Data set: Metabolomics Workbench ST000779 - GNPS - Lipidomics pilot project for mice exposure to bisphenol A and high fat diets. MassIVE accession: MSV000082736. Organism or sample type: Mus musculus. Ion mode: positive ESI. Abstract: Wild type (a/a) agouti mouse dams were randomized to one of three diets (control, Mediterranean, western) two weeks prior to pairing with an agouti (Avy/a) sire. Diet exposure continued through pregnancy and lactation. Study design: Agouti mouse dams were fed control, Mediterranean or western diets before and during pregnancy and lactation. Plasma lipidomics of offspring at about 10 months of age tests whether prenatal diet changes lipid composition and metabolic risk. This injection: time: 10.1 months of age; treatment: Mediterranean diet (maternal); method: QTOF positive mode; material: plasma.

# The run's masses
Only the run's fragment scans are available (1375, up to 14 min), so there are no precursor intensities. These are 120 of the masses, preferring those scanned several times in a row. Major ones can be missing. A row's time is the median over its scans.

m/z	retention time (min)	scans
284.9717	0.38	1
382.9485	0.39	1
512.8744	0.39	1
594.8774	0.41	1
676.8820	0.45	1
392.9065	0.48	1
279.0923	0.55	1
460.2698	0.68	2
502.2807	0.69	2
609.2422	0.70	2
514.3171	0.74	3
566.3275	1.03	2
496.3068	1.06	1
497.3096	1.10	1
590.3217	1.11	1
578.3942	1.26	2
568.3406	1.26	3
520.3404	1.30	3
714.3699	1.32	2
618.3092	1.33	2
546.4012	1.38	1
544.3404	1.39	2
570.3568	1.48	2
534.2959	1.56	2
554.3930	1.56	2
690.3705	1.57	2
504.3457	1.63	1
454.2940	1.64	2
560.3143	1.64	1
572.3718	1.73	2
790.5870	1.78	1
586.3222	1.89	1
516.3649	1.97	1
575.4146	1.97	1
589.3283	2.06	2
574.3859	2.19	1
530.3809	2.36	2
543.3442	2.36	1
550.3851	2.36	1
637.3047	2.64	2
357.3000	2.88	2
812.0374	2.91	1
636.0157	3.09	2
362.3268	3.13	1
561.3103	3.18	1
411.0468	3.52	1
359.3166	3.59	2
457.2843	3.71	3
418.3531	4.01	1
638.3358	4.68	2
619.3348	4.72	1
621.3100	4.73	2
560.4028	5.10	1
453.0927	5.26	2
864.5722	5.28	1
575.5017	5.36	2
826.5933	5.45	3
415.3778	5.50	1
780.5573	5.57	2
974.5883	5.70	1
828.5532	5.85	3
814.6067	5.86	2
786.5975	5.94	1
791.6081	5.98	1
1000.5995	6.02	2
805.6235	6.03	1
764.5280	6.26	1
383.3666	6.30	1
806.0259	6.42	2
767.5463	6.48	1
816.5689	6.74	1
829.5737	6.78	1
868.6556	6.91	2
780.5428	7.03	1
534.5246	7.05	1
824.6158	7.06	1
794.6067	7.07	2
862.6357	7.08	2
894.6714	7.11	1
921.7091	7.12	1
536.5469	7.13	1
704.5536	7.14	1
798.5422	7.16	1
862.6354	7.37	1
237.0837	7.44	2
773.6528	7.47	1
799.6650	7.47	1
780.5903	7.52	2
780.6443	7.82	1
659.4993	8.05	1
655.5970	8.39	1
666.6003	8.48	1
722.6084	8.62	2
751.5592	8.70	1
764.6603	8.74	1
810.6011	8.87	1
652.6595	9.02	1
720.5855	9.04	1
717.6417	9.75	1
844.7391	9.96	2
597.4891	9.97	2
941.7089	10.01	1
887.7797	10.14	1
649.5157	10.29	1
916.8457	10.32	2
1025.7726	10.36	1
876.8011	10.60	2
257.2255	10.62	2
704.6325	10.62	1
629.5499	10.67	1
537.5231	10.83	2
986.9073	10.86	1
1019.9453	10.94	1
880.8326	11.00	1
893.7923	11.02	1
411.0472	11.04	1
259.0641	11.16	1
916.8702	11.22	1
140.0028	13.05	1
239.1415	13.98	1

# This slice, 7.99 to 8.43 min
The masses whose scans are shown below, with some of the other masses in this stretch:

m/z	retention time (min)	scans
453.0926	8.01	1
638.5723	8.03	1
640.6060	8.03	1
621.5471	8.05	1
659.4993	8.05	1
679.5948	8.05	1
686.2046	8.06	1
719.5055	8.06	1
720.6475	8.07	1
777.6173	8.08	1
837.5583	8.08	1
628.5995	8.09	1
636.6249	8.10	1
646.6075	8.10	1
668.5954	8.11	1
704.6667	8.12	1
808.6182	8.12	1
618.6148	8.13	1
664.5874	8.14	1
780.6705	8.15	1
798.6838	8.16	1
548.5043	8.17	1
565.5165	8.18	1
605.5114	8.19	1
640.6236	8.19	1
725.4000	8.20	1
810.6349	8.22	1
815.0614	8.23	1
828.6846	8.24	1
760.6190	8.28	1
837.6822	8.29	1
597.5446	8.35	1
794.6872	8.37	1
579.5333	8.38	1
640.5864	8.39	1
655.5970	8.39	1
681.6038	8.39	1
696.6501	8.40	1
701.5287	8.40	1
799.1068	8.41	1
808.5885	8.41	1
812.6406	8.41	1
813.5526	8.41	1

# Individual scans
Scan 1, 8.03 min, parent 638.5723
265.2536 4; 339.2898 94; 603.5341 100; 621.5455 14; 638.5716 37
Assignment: The fragments point to diacylglycerol: DG 18:1_18:1, C39H72O5, [M+NH4]+. Double-bond positions are not determined.
Annotated peaks:
  339.2898 C21H39O3+
  603.5341 C39H71O4+ loss of H2O + NH3
  621.5455 C39H73O5+ loss of NH3
  638.5716 precursor

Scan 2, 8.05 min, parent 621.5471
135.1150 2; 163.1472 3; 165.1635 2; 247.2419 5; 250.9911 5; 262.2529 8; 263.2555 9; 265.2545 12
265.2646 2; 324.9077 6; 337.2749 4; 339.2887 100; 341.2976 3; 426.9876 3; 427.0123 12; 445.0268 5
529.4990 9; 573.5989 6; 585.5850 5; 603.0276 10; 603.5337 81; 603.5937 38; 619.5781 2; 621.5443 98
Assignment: Appears at about the same time as scan 1, and together they fit one molecule, C39H72O5, as [M+NH4]+ there and [M+H]+ here. That would make the ion C39H73O5+.
Annotated peaks:
  247.2419 C18H31+
  265.2545 C18H33O+
  337.2749 C21H37O3+
  339.2887 C21H39O3+
  529.4990 C36H65O2+ loss of C3H8O3
  603.5337 C39H71O4+ loss of H2O
  621.5443 precursor

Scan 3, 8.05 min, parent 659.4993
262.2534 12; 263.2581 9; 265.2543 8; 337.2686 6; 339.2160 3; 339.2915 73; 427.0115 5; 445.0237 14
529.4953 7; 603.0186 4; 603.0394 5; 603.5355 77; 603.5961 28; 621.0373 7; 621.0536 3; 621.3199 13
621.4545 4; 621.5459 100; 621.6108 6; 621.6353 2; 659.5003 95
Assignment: Appears at about the same time as scan 1, and together they fit one molecule, C39H72O5, as [M+NH4]+ there and [M+K]+ here. That would make the ion C39H72KO5+.

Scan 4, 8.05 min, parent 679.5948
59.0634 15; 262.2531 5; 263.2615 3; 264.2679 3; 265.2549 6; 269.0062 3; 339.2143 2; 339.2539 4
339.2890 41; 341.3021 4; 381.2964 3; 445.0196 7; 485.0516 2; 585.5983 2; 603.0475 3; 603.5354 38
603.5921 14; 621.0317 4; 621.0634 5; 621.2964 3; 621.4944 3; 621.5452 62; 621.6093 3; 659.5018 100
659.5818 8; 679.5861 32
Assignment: Likely inorganic or metal-containing ion. (p = 0.80)

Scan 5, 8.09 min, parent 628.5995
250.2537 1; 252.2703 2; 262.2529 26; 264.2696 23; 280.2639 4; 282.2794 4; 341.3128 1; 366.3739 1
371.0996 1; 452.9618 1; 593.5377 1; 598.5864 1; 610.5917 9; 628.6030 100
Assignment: Ion formula C42H78NO2+; adduct and structure open. (p = 0.99). Likely class: Sphingolipids.
Annotated peaks:
  250.2537 C17H32N+
  252.2703 C17H34N+
  262.2529 C18H32N+
  264.2696 C18H34N+
  280.2639 C18H34NO+
  282.2794 C18H36NO+
  610.5917 C42H76NO+ loss of H2O
  628.6030 precursor

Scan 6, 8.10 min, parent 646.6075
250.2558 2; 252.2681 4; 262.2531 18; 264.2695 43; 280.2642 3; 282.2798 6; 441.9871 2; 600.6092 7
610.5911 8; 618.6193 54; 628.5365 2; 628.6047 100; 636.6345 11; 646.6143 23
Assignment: Likely formula C42H79NO3 ([M+H]+, ion C42H80NO3+). (p = 0.95). Likely class: Sphingolipids.
Annotated peaks:
  252.2681 C17H34N+
  262.2531 C18H32N+
  264.2695 C18H34N+
  282.2798 C18H36NO+
  600.6092 C41H78NO+ loss of CH2O2
  610.5911 C42H76NO+ loss of 2 H2O
  618.6193 C41H80NO2+ loss of CO
  628.6047 C42H78NO2+ loss of H2O
  646.6143 precursor

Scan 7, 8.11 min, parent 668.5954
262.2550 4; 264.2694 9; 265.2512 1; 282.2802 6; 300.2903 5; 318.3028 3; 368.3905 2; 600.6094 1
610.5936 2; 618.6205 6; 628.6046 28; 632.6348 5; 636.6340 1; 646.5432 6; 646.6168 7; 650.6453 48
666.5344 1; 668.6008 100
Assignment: Ion formula C42H79NNaO3+; adduct and structure open. This ion alone may not settle the call.

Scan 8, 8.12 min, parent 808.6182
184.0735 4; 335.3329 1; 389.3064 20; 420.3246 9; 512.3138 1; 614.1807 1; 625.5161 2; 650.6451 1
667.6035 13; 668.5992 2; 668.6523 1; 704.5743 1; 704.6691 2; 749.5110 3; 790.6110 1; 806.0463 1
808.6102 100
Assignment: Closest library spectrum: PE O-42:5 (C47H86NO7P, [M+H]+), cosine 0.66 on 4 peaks; too weak to name it. Precursor loses C2H8NO4P to 667.6035.

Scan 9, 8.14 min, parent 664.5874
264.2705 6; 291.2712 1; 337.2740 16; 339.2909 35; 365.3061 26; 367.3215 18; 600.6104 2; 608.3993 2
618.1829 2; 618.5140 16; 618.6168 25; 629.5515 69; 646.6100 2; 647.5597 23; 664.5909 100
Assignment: Lipid: DG 38:3 (C41H74O5, [M+NH4]+). Only the total of carbons and double bonds is known.
Annotated peaks:
  264.2705 C18H34N+
  337.2740 C21H37O3+
  339.2909 C21H39O3+
  365.3061 C23H41O3+
  367.3215 C23H43O3+
  629.5515 C41H73O4+ loss of H2O + NH3
  647.5597 C41H75O5+ loss of NH3
  664.5909 precursor

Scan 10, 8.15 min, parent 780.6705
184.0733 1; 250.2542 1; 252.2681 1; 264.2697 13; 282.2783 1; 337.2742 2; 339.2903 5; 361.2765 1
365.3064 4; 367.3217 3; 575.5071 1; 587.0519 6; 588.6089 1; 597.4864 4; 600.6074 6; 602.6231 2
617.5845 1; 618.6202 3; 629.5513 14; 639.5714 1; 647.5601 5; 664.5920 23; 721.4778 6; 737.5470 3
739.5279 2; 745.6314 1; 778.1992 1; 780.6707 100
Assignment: Likely formula C47H91NO8 ([M+H-H2O]+, ion C47H90NO7+). A better scan would help confirm this. (p = 0.90).
Annotated peaks:
  250.2542 C17H32N+
  264.2697 C18H34N+
  337.2742 C21H37O3+
  339.2903 C21H39O3+
  365.3064 C23H41O3+
  367.3217 C23H43O3+
  575.5071 C37H67O4+
  588.6089 C40H78NO+
  600.6074 C41H78NO+
  602.6231 C41H80NO+
  618.6202 C41H80NO2+
  647.5601 C41H75O5+
  664.5920 C41H78NO5+
  780.6707 precursor

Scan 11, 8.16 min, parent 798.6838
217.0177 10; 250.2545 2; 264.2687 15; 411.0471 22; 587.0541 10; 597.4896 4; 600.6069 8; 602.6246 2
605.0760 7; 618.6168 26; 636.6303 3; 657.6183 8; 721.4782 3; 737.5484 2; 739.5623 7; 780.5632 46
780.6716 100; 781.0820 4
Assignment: Appears at about the same time as scan 10, and together they fit one molecule, C47H91NO8, as [M+H-H2O]+ there and [M+H]+ here. That would make the ion C47H92NO8+.
Annotated peaks:
  264.2687 C18H34N+
  600.6069 C41H78NO+
  618.6168 C41H80NO2+
  657.6183 C44H81O3+
  780.6716 C47H90NO7+ loss of H2O

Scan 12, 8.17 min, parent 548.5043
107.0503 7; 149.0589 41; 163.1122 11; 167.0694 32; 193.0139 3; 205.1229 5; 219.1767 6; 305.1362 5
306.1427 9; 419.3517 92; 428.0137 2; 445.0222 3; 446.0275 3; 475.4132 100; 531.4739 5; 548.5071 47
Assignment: [M+NH4]+ of C35H62O3; probably Irganox 1076, CCCCCCCCCCCCCCCCCCOC(=O)CCc1cc(C(C)(C)C)c(O)c(C(C)(C)C)c1 or a near isomer. (p = 0.77). Likely class: Fatty Acyls.
Annotated peaks:
  107.0503 C7H7O+
  149.0589 C9H9O2+
  163.1122 C11H15O+
  205.1229 C13H17O2+
  419.3517 C27H47O3+
  475.4132 C31H55O3+ loss of C4H11N
  548.5071 precursor

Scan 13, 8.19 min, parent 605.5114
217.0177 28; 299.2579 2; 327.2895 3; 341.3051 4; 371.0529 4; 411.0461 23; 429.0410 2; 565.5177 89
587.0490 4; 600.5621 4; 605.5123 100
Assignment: Best ion formula, uncertain: C36H70NaO5+.
Annotated peaks:
  341.3051 C21H41O3+
  605.5123 precursor

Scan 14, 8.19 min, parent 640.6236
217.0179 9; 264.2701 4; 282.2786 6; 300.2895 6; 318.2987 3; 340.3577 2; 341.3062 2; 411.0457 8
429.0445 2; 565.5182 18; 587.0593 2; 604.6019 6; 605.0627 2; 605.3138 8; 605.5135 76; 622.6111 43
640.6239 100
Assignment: Ion formula C40H82NO4+; adduct and structure open.

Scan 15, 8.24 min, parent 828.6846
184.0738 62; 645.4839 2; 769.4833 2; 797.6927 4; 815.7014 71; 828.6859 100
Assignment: ether phosphatidylcholine; PC O-40:2; C48H94NO7P; [M+H]+. Sum composition; the individual chains are not resolved.
Annotated peaks:
  184.0738 C5H15NO4P+
  828.6859 precursor

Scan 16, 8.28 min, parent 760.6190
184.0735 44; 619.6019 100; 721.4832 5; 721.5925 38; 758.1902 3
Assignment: Ion formula C43H87NO7P+; adduct and structure open. (p = 0.96). Likely class: Glycerophospholipids.
Annotated peaks:
  184.0735 C5H15NO4P+
  619.6019 C41H79O3+

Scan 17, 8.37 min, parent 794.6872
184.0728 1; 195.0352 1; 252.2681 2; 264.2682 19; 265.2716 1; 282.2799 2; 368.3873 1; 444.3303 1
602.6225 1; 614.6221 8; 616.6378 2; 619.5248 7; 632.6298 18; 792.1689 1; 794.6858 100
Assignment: Likely formula C48H93NO8 ([M+H-H2O]+, ion C48H92NO7+). (p = 0.97). Likely class: Sphingolipids.
Annotated peaks:
  252.2681 C17H34N+
  264.2682 C18H34N+
  282.2799 C18H36NO+
  602.6225 C41H80NO+
  614.6221 C42H80NO+
  616.6378 C42H82NO+
  632.6298 C46H80+•
  794.6858 precursor

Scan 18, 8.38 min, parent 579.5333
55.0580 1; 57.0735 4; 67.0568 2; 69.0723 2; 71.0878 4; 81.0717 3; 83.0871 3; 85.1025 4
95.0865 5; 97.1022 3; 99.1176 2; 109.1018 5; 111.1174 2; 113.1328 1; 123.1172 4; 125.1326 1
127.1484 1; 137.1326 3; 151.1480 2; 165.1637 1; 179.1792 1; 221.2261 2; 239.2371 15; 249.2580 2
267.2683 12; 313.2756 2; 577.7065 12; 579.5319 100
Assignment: Ion formula C37H71O4+; adduct and structure open. (p = 0.99). Likely class: Glycerolipids.
Annotated peaks:
  95.0865 C7H11+
  97.1022 C7H13+
  99.1176 C7H15+
  109.1018 C8H13+
  111.1174 C8H15+
  113.1328 C8H17+
  123.1172 C9H15+
  125.1326 C9H17+
  137.1326 C10H17+
  151.1480 C11H19+
  165.1637 C12H21+
  179.1792 C13H23+
  221.2261 C16H29+
  239.2371 C16H31O+
  249.2580 C18H33+
  267.2683 C18H35O+
  313.2756 C19H37O3+
  579.5319 precursor

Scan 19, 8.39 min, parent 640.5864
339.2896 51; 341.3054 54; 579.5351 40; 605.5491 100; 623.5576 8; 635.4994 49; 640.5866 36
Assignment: [M+NH4]+ of DG 18:0_18:1, C39H74O5 (rule-based lipid annotation).
Annotated peaks:
  339.2896 C21H39O3+
  341.3054 C21H41O3+
  579.5351 C37H71O4+ loss of C2H7NO
  605.5491 C39H73O4+ loss of H2O + NH3
  640.5866 precursor

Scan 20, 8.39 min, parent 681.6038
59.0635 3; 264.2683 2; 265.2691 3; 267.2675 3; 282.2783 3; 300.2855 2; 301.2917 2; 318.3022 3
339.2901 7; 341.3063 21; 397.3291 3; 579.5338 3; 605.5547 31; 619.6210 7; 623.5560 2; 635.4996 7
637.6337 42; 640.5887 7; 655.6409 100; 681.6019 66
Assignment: Best ion formula, uncertain: C42H81O6+. Much of the strong signal is not assigned to this ion.

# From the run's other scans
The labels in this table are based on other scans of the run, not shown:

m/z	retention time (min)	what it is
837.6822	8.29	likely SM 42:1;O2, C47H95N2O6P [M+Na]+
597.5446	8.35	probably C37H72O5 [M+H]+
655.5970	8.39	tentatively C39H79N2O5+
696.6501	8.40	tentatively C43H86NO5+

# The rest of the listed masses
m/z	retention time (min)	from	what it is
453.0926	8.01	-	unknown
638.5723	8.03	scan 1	DG 18:1_18:1, C39H72O5 [M+NH4]+
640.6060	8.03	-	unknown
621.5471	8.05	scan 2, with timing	probably [M+H]+ of the molecule that gives 638.5723 (DG 18:1_18:1)
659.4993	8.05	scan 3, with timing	probably [M+K]+ of the molecule that gives 638.5723 (DG 18:1_18:1)
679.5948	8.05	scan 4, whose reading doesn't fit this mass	unknown
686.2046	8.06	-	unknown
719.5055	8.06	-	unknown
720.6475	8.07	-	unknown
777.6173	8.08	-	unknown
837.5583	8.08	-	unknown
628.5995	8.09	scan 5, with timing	probably [M+H-H2O]+ of the molecule that gives 646.6075 (C42H79NO3)
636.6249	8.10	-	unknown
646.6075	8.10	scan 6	probably C42H79NO3 [M+H]+
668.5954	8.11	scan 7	probably C42H79NNaO3+
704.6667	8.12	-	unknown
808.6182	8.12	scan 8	unknown
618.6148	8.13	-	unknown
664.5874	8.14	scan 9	DG 38:3, C41H74O5 [M+NH4]+
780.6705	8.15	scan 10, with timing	probably [M+H-H2O]+ of the molecule that gives 798.6838 (C47H91NO8)
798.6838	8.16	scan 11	probably C47H91NO8 [M+H]+
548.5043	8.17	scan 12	likely Irganox 1076 or an isomer, C35H62O3 [M+NH4]+, usually a lab contaminant
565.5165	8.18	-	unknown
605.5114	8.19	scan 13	tentatively C36H70NaO5+
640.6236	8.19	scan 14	probably C40H82NO4+
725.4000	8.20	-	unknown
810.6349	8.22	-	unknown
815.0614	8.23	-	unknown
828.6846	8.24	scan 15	PC O-40:2, C48H94NO7P [M+H]+
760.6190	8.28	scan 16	C43H87NO7P+
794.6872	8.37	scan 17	probably C48H93NO8 [M+H-H2O]+
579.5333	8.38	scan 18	C37H71O4+
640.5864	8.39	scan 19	DG 18:0_18:1, C39H74O5 [M+NH4]+
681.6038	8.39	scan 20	tentatively C42H81O6+ (the spectrum may be mixed)
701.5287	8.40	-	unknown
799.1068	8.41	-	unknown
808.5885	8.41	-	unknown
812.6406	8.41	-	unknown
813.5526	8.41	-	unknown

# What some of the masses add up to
- At 8.03 min, 3 masses probably come from one molecule, DG 18:1_18:1 (C39H72O5): 638.5723 [M+NH4]+, 621.5471 [M+H]+ and 659.4993 [M+K]+.
- At 8.10 min, 2 masses probably come from one molecule, C42H79NO3: 646.6075 [M+H]+ and 628.5995 [M+H-H2O]+.
- At 8.16 min, 2 masses probably come from one molecule, C47H91NO8: 798.6838 [M+H]+ and 780.6705 [M+H-H2O]+.